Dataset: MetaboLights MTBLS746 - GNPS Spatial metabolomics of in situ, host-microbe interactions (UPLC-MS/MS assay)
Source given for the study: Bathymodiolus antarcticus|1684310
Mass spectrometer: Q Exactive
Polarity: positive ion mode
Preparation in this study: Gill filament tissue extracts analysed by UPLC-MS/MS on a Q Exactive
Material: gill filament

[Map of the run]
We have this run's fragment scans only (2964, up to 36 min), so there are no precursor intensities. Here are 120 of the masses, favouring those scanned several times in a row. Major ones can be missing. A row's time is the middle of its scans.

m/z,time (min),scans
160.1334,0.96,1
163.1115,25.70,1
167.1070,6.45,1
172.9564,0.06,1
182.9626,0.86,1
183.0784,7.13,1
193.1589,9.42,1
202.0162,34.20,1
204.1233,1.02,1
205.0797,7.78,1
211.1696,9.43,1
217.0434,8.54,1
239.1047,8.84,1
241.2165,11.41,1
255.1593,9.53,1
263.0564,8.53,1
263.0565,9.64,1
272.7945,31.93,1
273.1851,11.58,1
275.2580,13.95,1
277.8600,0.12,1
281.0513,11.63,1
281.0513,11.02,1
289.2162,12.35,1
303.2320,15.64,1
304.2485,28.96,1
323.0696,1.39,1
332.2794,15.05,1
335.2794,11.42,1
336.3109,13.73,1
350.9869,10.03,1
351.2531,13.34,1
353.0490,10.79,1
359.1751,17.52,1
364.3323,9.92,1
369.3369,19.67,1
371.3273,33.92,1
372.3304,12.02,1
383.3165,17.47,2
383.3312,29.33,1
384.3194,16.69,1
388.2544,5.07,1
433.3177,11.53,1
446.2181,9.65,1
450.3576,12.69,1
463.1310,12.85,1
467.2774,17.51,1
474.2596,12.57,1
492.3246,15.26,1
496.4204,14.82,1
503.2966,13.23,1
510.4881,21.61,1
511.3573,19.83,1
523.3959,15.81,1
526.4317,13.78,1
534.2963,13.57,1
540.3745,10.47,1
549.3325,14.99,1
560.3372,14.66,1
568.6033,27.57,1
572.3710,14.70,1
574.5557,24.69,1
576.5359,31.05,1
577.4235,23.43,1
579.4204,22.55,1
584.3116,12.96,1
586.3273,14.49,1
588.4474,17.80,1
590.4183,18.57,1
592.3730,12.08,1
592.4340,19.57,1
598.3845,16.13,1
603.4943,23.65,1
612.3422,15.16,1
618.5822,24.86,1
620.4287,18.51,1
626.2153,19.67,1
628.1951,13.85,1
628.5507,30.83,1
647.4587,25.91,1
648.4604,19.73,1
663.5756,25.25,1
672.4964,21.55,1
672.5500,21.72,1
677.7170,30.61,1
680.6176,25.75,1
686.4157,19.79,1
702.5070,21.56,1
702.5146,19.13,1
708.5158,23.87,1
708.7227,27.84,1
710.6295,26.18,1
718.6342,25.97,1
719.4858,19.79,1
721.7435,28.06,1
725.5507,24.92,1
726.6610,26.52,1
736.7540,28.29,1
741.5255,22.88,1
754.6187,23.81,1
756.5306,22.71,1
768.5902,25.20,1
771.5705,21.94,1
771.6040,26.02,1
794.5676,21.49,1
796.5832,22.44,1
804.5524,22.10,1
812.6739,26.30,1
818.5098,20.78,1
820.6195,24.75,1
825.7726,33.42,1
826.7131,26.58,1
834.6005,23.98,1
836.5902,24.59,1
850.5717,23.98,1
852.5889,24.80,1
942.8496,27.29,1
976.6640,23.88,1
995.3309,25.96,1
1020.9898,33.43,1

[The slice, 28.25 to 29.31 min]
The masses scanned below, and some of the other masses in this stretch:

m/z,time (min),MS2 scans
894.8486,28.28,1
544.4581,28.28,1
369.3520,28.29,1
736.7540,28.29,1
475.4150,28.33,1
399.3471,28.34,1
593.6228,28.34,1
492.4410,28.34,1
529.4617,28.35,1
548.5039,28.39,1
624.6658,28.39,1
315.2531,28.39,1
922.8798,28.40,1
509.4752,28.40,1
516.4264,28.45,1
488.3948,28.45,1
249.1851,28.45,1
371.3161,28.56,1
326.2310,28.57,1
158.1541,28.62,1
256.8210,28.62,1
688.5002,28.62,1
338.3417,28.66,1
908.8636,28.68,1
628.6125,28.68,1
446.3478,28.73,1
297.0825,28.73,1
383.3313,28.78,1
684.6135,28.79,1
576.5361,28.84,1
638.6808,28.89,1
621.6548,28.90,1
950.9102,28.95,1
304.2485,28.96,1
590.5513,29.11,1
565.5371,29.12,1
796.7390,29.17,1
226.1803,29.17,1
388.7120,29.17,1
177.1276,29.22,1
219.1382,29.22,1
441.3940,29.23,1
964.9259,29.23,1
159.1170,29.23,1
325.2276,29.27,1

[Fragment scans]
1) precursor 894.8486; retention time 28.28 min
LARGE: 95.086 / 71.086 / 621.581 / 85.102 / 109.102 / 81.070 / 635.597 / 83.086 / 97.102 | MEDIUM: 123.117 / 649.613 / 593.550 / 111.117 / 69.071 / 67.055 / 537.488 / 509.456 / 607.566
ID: [M+NH4]+ of TG 53:0, C56H108O6 (rule-based lipid annotation).
Peak assignments:
  m/z 67.055 C5H7+
  m/z 69.071 C5H9+
  m/z 71.086 C5H11+
  m/z 81.070 C6H9+
  m/z 83.086 C6H11+
  m/z 85.102 C6H13+
  m/z 95.086 C7H11+
  m/z 97.102 C7H13+
  m/z 109.102 C8H13+
  m/z 111.117 C8H15+
  m/z 123.117 C9H15+
  m/z 607.566 C39H75O4+

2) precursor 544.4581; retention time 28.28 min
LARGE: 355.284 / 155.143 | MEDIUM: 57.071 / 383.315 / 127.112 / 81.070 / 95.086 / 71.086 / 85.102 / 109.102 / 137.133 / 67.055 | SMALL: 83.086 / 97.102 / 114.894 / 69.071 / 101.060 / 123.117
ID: Composition C31H62NO6+; not identified further. (p = 1.00). Likely class: Glycerolipids.
Peak assignments:
  m/z 57.071 C4H9+
  m/z 67.055 C5H7+
  m/z 71.086 C5H11+
  m/z 81.070 C6H9+
  m/z 83.086 C6H11+
  m/z 85.102 C6H13+
  m/z 95.086 C7H11+
  m/z 109.102 C8H13+
  m/z 127.112 C8H15O+
  m/z 137.133 C10H17+
  m/z 155.143 C10H19O+

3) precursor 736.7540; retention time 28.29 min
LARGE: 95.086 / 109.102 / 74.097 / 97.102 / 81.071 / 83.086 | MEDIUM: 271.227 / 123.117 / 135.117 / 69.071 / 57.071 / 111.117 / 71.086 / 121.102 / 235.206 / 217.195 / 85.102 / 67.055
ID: Ion formula probably C48H98NO3+. (p = 0.51).
Peak assignments:
  m/z 57.071 C4H9+
  m/z 67.055 C5H7+
  m/z 69.071 C5H9+
  m/z 71.086 C5H11+
  m/z 81.071 C6H9+
  m/z 83.086 C6H11+
  m/z 85.102 C6H13+
  m/z 95.086 C7H11+
  m/z 97.102 C7H13+
  m/z 109.102 C8H13+
  m/z 111.117 C8H15+
  m/z 121.102 C9H13+
  m/z 123.117 C9H15+
  m/z 135.117 C10H15+
  m/z 217.195 C16H25+
  m/z 235.206 C16H27O+
  m/z 271.227 C16H31O3+

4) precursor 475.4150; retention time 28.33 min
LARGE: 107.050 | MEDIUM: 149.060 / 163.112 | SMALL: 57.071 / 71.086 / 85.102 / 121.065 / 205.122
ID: Likely octadecyl 3-(3-tert-butyl-4-hydroxyphenyl)propanoate, CCCCCCCCCCCCCCCCCCOC(=O)CCc1ccc(O)c(C(C)(C)C)c1 or a close isomer (C31H54O3, [M+H]+). (p = 0.71).
Peak assignments:
  m/z 57.071 C4H9+
  m/z 71.086 C5H11+
  m/z 107.050 C7H7O+
  m/z 149.060 C9H9O2+
  m/z 163.112 C11H15O+

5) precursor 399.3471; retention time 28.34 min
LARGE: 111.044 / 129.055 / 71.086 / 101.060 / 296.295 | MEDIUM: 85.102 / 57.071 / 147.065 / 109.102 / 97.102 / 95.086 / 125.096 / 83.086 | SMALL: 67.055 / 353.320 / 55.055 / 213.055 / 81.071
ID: Likely formula C24H46O4 ([M+H]+, ion C24H47O4+). (p = 0.96).
Candidates for C24H46O4 [M+H]+, with the chance of each:
  bis(7-methyloctyl) hexanedioate, CC(C)CCCCCCOC(=O)CCCCC(=O)OCCCCCCC(C)C (0.16)
  dinonyl hexanedioate, CCCCCCCCCOC(=O)CCCCC(=O)OCCCCCCCCC (0.03)
  other (0.81)
Peak assignments:
  m/z 55.055 C4H7+
  m/z 57.071 C4H9+
  m/z 67.055 C5H7+
  m/z 71.086 C5H11+
  m/z 81.071 C6H9+
  m/z 83.086 C6H11+
  m/z 85.102 C6H13+
  m/z 95.086 C7H11+
  m/z 97.102 C7H13+
  m/z 101.060 C5H9O2+
  m/z 109.102 C8H13+
  m/z 111.044 C6H7O2+
  m/z 125.096 C8H13O+
  m/z 129.055 C6H9O3+
  m/z 147.065 C6H11O4+

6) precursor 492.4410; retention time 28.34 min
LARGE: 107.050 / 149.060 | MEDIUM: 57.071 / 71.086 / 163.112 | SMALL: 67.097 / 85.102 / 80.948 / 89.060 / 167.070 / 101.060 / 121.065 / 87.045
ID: Likely formula C31H54O3 ([M+NH4]+, ion C31H58NO3+). (p = 0.98).
Candidates for C31H54O3 [M+NH4]+, with the chance of each:
  octadecyl 3-(3-tert-butyl-4-hydroxyphenyl)propanoate, CCCCCCCCCCCCCCCCCCOC(=O)CCc1ccc(O)c(C(C)(C)C)c1 (0.15)
  tetradecyl 3-(3,5-ditert-butyl-4-hydroxyphenyl)propanoate, CCCCCCCCCCCCCCOC(=O)CCc1cc(C(C)(C)C)c(O)c(C(C)(C)C)c1 (0.15)
  other (0.70)
Peak assignments:
  m/z 57.071 C4H9+
  m/z 71.086 C5H11+
  m/z 85.102 C6H13+
  m/z 101.060 C5H9O2+
  m/z 107.050 C7H7O+
  m/z 121.065 C8H9O+
  m/z 149.060 C9H9O2+
  m/z 163.112 C11H15O+
  m/z 167.070 C9H11O3+

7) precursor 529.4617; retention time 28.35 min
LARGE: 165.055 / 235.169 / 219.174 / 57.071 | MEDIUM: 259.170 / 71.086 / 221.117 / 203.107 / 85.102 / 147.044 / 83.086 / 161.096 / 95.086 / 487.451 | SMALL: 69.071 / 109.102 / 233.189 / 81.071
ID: Ion formula probably C35H61O3+. (p = 0.69).
Peak assignments:
  m/z 57.071 C4H9+
  m/z 69.071 C5H9+
  m/z 71.086 C5H11+
  m/z 81.071 C6H9+
  m/z 83.086 C6H11+
  m/z 85.102 C6H13+
  m/z 95.086 C7H11+
  m/z 109.102 C8H13+
  m/z 147.044 C9H7O2+
  m/z 161.096 C11H13O+
  m/z 165.055 C9H9O3+
  m/z 203.107 C13H15O2+
  m/z 219.174 C15H23O+
  m/z 221.117 C13H17O3+
  m/z 235.169 C15H23O2+
  m/z 259.170 C17H23O2+

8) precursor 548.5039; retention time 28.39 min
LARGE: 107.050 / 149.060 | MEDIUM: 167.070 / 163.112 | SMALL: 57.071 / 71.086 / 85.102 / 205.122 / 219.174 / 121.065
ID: Likely Irganox 1076, CCCCCCCCCCCCCCCCCCOC(=O)CCc1cc(C(C)(C)C)c(O)c(C(C)(C)C)c1 or a close isomer (C35H62O3, [M+NH4]+). (p = 0.83).
Peak assignments:
  m/z 57.071 C4H9+
  m/z 71.086 C5H11+
  m/z 85.102 C6H13+
  m/z 107.050 C7H7O+
  m/z 149.060 C9H9O2+
  m/z 163.112 C11H15O+
  m/z 167.070 C9H11O3+

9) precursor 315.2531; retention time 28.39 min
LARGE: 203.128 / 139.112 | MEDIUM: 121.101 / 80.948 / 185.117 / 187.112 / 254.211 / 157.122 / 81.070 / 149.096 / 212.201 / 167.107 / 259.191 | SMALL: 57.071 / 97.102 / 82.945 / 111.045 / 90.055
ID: Likely formula C18H34O4 ([M+H]+, ion C18H35O4+). (p = 0.98).
Candidates for C18H34O4 [M+H]+, with the chance of each:
  Dibutyl sebacate, CCCCOC(=O)CCCCCCCCC(=O)OCCCC (0.27)
  bis(2-methylpropyl) decanedioate, CC(C)COC(=O)CCCCCCCCC(=O)OCC(C)C (0.06)
  1-O-butyl 10-O-(2-methylpropyl) decanedioate, CCCCOC(=O)CCCCCCCCC(=O)OCC(C)C (0.03)
  other (0.64)
Peak assignments:
  m/z 57.071 C4H9+
  m/z 81.070 C6H9+
  m/z 97.102 C7H13+
  m/z 111.045 C6H7O2+
  m/z 121.101 C9H13+
  m/z 139.112 C9H15O+
  m/z 149.096 C10H13O+
  m/z 157.122 C9H17O2+
  m/z 167.107 C10H15O2+
  m/z 185.117 C10H17O3+
  m/z 203.128 C10H19O4+
  m/z 259.191 C14H27O4+ (C4H8 lost)

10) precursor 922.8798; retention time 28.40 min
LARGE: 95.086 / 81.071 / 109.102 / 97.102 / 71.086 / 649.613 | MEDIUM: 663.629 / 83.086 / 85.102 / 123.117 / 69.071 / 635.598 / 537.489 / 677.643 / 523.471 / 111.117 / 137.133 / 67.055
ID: [M+NH4]+ of TG 55:0, C58H112O6 (rule-based lipid annotation).
Peak assignments:
  m/z 67.055 C5H7+
  m/z 69.071 C5H9+
  m/z 71.086 C5H11+
  m/z 81.071 C6H9+
  m/z 83.086 C6H11+
  m/z 85.102 C6H13+
  m/z 95.086 C7H11+
  m/z 97.102 C7H13+
  m/z 109.102 C8H13+
  m/z 111.117 C8H15+
  m/z 123.117 C9H15+
  m/z 137.133 C10H17+
  m/z 537.489 C34H65O4+
  m/z 635.598 C41H79O4+
  m/z 649.613 C42H81O4+

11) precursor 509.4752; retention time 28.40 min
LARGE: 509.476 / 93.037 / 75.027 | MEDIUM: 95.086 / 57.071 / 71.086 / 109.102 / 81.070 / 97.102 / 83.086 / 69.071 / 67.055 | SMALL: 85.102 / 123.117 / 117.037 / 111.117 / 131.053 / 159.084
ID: By mass alone: 123.117 C9H15+, 111.117 C8H15+, 109.102 C8H13+, 97.102 C7H13+, 95.086 C7H11+, 85.102 C6H13+, 83.086 C6H11+, 81.070 C6H9+, 71.086 C5H11+, 69.071 C5H9+, 67.055 C5H7+. Ranked ion formulas (unconfirmed): C33H65OS+, score 0.45. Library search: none.

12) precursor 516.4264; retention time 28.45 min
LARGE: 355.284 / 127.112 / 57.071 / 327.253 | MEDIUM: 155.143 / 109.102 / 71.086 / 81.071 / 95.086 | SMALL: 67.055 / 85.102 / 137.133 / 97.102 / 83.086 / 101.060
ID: Composition C29H58NO6+; not identified further. (p = 1.00).
Peak assignments:
  m/z 57.071 C4H9+
  m/z 67.055 C5H7+
  m/z 71.086 C5H11+
  m/z 81.071 C6H9+
  m/z 85.102 C6H13+
  m/z 95.086 C7H11+
  m/z 109.102 C8H13+
  m/z 127.112 C8H15O+
  m/z 137.133 C10H17+
  m/z 155.143 C10H19O+

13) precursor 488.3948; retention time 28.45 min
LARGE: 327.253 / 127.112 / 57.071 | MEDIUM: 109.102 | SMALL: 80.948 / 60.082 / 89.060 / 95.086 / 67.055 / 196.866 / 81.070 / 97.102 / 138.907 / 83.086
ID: Ion formula probably C27H54NO6+.
Peak assignments:
  m/z 57.071 C4H9+
  m/z 67.055 C5H7+
  m/z 81.070 C6H9+
  m/z 95.086 C7H11+
  m/z 97.102 C7H13+
  m/z 109.102 C8H13+
  m/z 127.112 C8H15O+

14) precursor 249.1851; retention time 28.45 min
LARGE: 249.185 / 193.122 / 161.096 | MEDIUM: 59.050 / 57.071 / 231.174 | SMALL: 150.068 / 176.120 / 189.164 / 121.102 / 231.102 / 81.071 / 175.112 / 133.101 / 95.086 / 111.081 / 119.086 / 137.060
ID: Composition C16H25O2+; not identified further. (p = 1.00).
Peak assignments:
  m/z 57.071 C4H9+
  m/z 59.050 C3H7O+
  m/z 81.071 C6H9+
  m/z 95.086 C7H11+
  m/z 111.081 C7H11O+
  m/z 119.086 C9H11+
  m/z 121.102 C9H13+
  m/z 133.101 C10H13+
  m/z 137.060 C8H9O2+
  m/z 150.068 C9H10O2+•
  m/z 161.096 C11H13O+ (C5H12O lost)
  m/z 175.112 C12H15O+ (C4H10O lost)
  m/z 176.120 C12H16O+•
  m/z 189.164 C14H21+ (C2H4O2 lost)
  m/z 193.122 C12H17O2+ (C4H8 lost)
  m/z 231.174 C16H23O+ (H2O lost)
  m/z 249.185 C16H25O2+ (precursor)

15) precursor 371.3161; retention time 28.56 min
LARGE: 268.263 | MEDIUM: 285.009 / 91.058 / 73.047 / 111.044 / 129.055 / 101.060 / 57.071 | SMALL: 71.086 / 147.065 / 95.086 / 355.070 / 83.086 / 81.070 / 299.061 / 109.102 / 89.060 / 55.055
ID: Likely formula C22H42O4 ([M+H]+, ion C22H43O4+).

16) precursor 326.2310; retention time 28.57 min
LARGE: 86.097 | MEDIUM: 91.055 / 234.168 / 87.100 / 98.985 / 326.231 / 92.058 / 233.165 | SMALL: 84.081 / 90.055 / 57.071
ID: By mass alone: 91.055 C7H7+, 90.055 C3H8NO2+, 86.097 C5H12N+, 84.081 C5H10N+. Often a marker: 91.055 (benzyl or tropylium), 86.097 (leucine or isoleucine immonium); isomers are possible. No confident formula. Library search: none.

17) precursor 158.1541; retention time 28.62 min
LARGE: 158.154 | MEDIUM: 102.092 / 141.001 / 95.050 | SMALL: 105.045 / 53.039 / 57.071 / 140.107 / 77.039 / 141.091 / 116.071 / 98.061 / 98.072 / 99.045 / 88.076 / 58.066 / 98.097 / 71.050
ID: Likely formula C9H19NO ([M+H]+, ion C9H20NO+).

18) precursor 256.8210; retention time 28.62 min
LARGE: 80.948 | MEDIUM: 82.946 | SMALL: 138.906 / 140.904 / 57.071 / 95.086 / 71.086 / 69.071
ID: Likely inorganic or metal-containing ion. (p = 0.80)

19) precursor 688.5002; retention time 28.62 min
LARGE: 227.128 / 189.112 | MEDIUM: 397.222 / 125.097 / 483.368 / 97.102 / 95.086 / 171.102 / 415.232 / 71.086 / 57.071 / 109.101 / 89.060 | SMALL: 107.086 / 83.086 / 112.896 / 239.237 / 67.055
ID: Ion formula probably C37H70NO10+.
Peak assignments:
  m/z 57.071 C4H9+
  m/z 67.055 C5H7+
  m/z 71.086 C5H11+
  m/z 83.086 C6H11+
  m/z 95.086 C7H11+
  m/z 97.102 C7H13+
  m/z 107.086 C8H11+
  m/z 109.101 C8H13+
  m/z 125.097 C8H13O+
  m/z 171.102 C9H15O3+
  m/z 189.112 C9H17O4+
  m/z 227.128 C12H19O4+
  m/z 239.237 C16H31O+
  m/z 483.368 C28H51O6+

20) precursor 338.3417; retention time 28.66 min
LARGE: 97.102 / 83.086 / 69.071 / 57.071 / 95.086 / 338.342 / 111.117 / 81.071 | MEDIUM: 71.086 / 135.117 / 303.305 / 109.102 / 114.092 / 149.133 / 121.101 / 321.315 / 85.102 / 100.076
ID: Likely formula C22H43NO ([M+H]+, ion C22H44NO+). (p = 0.95). Likely class: Fatty Acyls.
Peak assignments:
  m/z 57.071 C4H9+
  m/z 69.071 C5H9+
  m/z 71.086 C5H11+
  m/z 81.071 C6H9+
  m/z 83.086 C6H11+
  m/z 85.102 C6H13+
  m/z 95.086 C7H11+
  m/z 97.102 C7H13+
  m/z 100.076 C5H10NO+
  m/z 109.102 C8H13+
  m/z 111.117 C8H15+
  m/z 114.092 C6H12NO+
  m/z 121.101 C9H13+
  m/z 135.117 C10H15+
  m/z 149.133 C11H17+
  m/z 338.342 C22H44NO+ (precursor)

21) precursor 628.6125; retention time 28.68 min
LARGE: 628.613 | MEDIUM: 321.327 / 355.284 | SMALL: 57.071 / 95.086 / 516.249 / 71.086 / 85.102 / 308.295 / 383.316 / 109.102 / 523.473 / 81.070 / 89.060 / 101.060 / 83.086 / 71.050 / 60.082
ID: By mass alone: 109.102 C8H13+, 101.060 C5H9O2+, 95.086 C7H11+, 89.060 C4H9O2+, 85.102 C6H13+, 83.086 C6H11+, 81.070 C6H9+, 71.086 C5H11+, 71.050 C4H7O+. Often a marker: 89.060 (polyethylene glycol unit); isomers are possible. No confident formula. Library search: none.

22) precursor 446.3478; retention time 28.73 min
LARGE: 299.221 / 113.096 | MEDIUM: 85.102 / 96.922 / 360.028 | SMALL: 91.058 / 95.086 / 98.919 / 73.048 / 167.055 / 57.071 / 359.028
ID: [M+NH4]+ of C24H44O6; best candidate, uncertain: Triheptanoin, CCCCCCC(=O)OCC(COC(=O)CCCCCC)OC(=O)CCCCCC.

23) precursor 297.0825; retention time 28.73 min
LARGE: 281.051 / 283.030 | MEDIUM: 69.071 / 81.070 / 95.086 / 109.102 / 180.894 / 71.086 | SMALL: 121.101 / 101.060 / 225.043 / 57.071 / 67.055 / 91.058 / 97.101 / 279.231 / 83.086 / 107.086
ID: By mass alone: 101.060 C5H9O2+, 95.086 C7H11+, 83.086 C6H11+, 81.070 C6H9+, 71.086 C5H11+, 69.071 C5H9+, 67.055 C5H7+. No confident formula. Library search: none.

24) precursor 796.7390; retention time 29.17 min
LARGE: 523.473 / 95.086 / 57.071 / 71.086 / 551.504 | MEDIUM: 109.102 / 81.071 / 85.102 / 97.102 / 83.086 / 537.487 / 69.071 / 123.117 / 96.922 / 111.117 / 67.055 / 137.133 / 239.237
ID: triacylglycerol; TG 46:0; C49H94O6; [M+NH4]+.
Peak assignments:
  m/z 57.071 C4H9+
  m/z 67.055 C5H7+
  m/z 69.071 C5H9+
  m/z 71.086 C5H11+
  m/z 81.071 C6H9+
  m/z 83.086 C6H11+
  m/z 85.102 C6H13+
  m/z 95.086 C7H11+
  m/z 97.102 C7H13+
  m/z 109.102 C8H13+
  m/z 111.117 C8H15+
  m/z 123.117 C9H15+
  m/z 137.133 C10H17+
  m/z 239.237 C16H31O+
  m/z 523.473 C33H63O4+
  m/z 551.504 C35H67O4+

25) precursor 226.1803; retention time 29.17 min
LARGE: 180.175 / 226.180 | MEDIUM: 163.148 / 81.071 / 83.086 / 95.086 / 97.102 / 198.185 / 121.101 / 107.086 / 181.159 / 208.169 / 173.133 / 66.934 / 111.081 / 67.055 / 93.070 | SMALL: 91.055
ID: Composition C13H24NO2+; not identified further. (p = 1.00).
Candidates, with the chance of each:
  13-amino-13-oxotridecanoic acid, NC(=O)CCCCCCCCCCCC(=O)O as [M+H-H2O]+ (in silico) (0.09)
  azacyclotetradecane-2,14-dione, O=C1CCCCCCCCCCCC(=O)N1 as [M+H]+ (0.03)
  12-(methylamino)-12-oxododecanoic acid, CNC(=O)CCCCCCCCCCC(=O)O as [M+H-H2O]+ (0.03)
  other (0.85)
Peak assignments:
  m/z 67.055 C5H7+
  m/z 81.071 C6H9+
  m/z 83.086 C6H11+
  m/z 91.055 C7H7+
  m/z 93.070 C7H9+
  m/z 95.086 C7H11+
  m/z 97.102 C7H13+
  m/z 107.086 C8H11+
  m/z 111.081 C7H11O+
  m/z 121.101 C9H13+
  m/z 163.148 C12H19+ (CH5NO2 lost)
  m/z 173.133 C13H17+ (2 H2O + NH3 lost)
  m/z 180.175 C12H22N+ (CH2O2 lost)
  m/z 181.159 C12H21O+ (CH3NO lost)
  m/z 198.185 C12H24NO+ (CO lost)
  m/z 226.180 C13H24NO2+ (precursor)

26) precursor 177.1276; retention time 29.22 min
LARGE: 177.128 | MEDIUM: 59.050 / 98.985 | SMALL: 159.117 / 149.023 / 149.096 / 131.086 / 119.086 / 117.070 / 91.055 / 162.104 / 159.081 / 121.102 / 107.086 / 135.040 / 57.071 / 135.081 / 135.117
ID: Composition C12H17O+; not identified further. (p = 0.98).
Peak assignments:
  m/z 57.071 C4H9+
  m/z 59.050 C3H7O+
  m/z 91.055 C7H7+ (C5H10O lost)
  m/z 107.086 C8H11+ (C4H6O lost)
  m/z 117.070 C9H9+ (C3H8O lost)
  m/z 119.086 C9H11+ (C3H6O lost)
  m/z 121.102 C9H13+ (C3H4O lost)
  m/z 131.086 C10H11+ (C2H6O lost)
  m/z 149.096 C10H13O+ (C2H4 lost)
  m/z 159.117 C12H15+ (H2O lost)
  m/z 177.128 C12H17O+ (precursor)

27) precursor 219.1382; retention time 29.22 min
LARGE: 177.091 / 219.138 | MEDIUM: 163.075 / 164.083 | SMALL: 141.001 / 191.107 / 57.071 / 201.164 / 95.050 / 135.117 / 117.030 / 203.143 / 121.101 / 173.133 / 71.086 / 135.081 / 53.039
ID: Composition C14H19O2+; not identified further. (p = 0.99).
Candidates for C14H18O2 [M+H]+, with the chance of each:
  2,2,7,7-tetramethyl-3,6-dihydrofuro[3,2-g][1]benzofuran, CC1(C)Cc2ccc3c(c2O1)OC(C)(C)C3 (0.12)
  3,8-dimethyl-2,3,4,7,8,9-hexahydropyrano[2,3-g]chromene, CC1COc2cc3c(cc2C1)OCC(C)C3 (0.05)
  2,2-dimethyl-7-(2-methylprop-2-enoxy)-3H-1-benzofuran, C=C(C)COc1cccc2c1OC(C)(C)C2 (0.04)
  other (0.79)
Peak assignments:
  m/z 57.071 C4H9+
  m/z 163.075 C10H11O2+ (C4H8 lost)
  m/z 164.083 C10H12O2+•
  m/z 177.091 C11H13O2+ (C3H6 lost)
  m/z 191.107 C12H15O2+ (C2H4 lost)
  m/z 219.138 C14H19O2+ (precursor)

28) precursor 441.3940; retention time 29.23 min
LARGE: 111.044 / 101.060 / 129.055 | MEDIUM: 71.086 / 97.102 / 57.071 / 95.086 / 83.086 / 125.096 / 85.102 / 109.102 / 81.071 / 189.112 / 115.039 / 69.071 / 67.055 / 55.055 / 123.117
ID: Likely formula C27H52O4 ([M+H]+, ion C27H53O4+). (p = 0.98).
Peak assignments:
  m/z 55.055 C4H7+
  m/z 57.071 C4H9+
  m/z 67.055 C5H7+
  m/z 69.071 C5H9+
  m/z 71.086 C5H11+
  m/z 81.071 C6H9+
  m/z 83.086 C6H11+
  m/z 85.102 C6H13+
  m/z 95.086 C7H11+
  m/z 97.102 C7H13+
  m/z 101.060 C5H9O2+
  m/z 109.102 C8H13+
  m/z 111.044 C6H7O2+
  m/z 115.039 C5H7O3+
  m/z 123.117 C9H15+
  m/z 125.096 C8H13O+
  m/z 129.055 C6H9O3+
  m/z 189.112 C9H17O4+

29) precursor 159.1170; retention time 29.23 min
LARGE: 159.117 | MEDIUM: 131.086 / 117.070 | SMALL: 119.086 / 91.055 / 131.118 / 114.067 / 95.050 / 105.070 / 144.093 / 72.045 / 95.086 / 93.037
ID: Composition C12H15+; not identified further. (p = 1.00).
Peak assignments:
  m/z 91.055 C7H7+ (C5H8 lost)
  m/z 105.070 C8H9+ (C4H6 lost)
  m/z 117.070 C9H9+ (C3H6 lost)
  m/z 119.086 C9H11+ (C3H4 lost)
  m/z 131.086 C10H11+ (C2H4 lost)
  m/z 159.117 C12H15+ (precursor)

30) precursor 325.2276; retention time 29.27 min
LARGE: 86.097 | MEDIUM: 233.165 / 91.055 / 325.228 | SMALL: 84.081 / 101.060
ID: Composition C21H29N2O+; not identified further. (p = 1.00).
Peak assignments:
  m/z 84.081 C5H10N+
  m/z 86.097 C5H12N+
  m/z 91.055 C7H7+
  m/z 233.165 C14H21N2O+ (C7H8 lost)
  m/z 325.228 C21H29N2O+ (precursor)

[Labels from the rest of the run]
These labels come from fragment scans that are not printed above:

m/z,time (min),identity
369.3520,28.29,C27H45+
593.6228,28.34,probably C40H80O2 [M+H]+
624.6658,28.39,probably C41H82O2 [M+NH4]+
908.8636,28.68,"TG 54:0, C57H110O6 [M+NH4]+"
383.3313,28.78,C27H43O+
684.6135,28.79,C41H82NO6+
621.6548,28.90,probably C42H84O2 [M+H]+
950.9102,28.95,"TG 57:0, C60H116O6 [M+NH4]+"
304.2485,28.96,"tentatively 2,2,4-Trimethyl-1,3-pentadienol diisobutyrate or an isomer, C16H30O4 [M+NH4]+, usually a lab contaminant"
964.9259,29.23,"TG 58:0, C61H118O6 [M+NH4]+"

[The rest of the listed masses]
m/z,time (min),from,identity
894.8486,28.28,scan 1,"TG 53:0, C56H108O6 [M+NH4]+"
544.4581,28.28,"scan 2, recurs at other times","C31H62NO6+ (perhaps background, or a peak's tail)"
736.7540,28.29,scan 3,tentatively C48H98NO3+
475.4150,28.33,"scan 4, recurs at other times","likely octadecyl 3-(3-tert-butyl-4-hydroxyphenyl)propanoate or an isomer, C31H54O3 [M+H]+, usually a lab contaminant (perhaps background, or a peak's tail)"
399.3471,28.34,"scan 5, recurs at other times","probably C24H46O4 [M+H]+ (perhaps background, or a peak's tail)"
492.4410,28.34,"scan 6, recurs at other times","probably C31H54O3 [M+NH4]+ (perhaps background, or a peak's tail)"
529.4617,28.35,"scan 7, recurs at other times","tentatively C35H61O3+ (perhaps background, or a peak's tail)"
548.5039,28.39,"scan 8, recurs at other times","likely Irganox 1076 or an isomer, C35H62O3 [M+NH4]+, usually a lab contaminant (perhaps background, or a peak's tail)"
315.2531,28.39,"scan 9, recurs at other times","probably C18H34O4 [M+H]+ (perhaps background, or a peak's tail)"
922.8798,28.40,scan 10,"TG 55:0, C58H112O6 [M+NH4]+"
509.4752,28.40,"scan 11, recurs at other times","unassigned (perhaps background, or a peak's tail)"
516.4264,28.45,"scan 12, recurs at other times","C29H58NO6+ (perhaps background, or a peak's tail)"
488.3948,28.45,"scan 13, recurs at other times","tentatively C27H54NO6+ (perhaps background, or a peak's tail)"
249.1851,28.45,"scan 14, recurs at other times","C16H25O2+ (perhaps background, or a peak's tail)"
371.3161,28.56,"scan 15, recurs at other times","probably C22H42O4 [M+H]+ (perhaps background, or a peak's tail)"
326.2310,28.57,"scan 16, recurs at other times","unassigned (perhaps background, or a peak's tail)"
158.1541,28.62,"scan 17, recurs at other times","probably C9H19NO [M+H]+ (perhaps background, or a peak's tail)"
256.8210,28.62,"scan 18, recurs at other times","probably an inorganic or metal-containing ion (perhaps background, or a peak's tail)"
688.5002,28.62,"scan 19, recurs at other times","tentatively C37H70NO10+ (perhaps background, or a peak's tail)"
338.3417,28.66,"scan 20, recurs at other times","probably C22H43NO [M+H]+ (perhaps background, or a peak's tail)"
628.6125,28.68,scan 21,unassigned
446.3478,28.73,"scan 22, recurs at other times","tentatively Triheptanoin, C24H44O6 [M+NH4]+, often an added standard (perhaps background, or a peak's tail)"
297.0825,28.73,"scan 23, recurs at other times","unassigned (perhaps background, or a peak's tail)"
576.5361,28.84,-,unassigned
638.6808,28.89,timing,probably [M+NH4]+ of the molecule that gives 621.6548 (C42H84O2)
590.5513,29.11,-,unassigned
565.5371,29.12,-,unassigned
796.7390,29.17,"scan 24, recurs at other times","TG 46:0, C49H94O6 [M+NH4]+ (perhaps background, or a peak's tail)"
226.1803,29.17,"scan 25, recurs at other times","C13H24NO2+ (perhaps background, or a peak's tail)"
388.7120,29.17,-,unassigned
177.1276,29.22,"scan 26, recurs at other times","C12H17O+ (perhaps background, or a peak's tail)"
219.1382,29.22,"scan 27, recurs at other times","C14H19O2+ (perhaps background, or a peak's tail)"
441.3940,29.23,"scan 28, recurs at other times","probably C27H52O4 [M+H]+ (perhaps background, or a peak's tail)"
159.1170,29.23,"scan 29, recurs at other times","C12H15+ (perhaps background, or a peak's tail)"
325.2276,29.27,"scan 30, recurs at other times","C21H29N2O+ (perhaps background, or a peak's tail)"

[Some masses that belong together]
- At 28.90 min, 2 masses probably come from one molecule, C42H84O2: 621.6548 [M+H]+ and 638.6808 [M+NH4]+.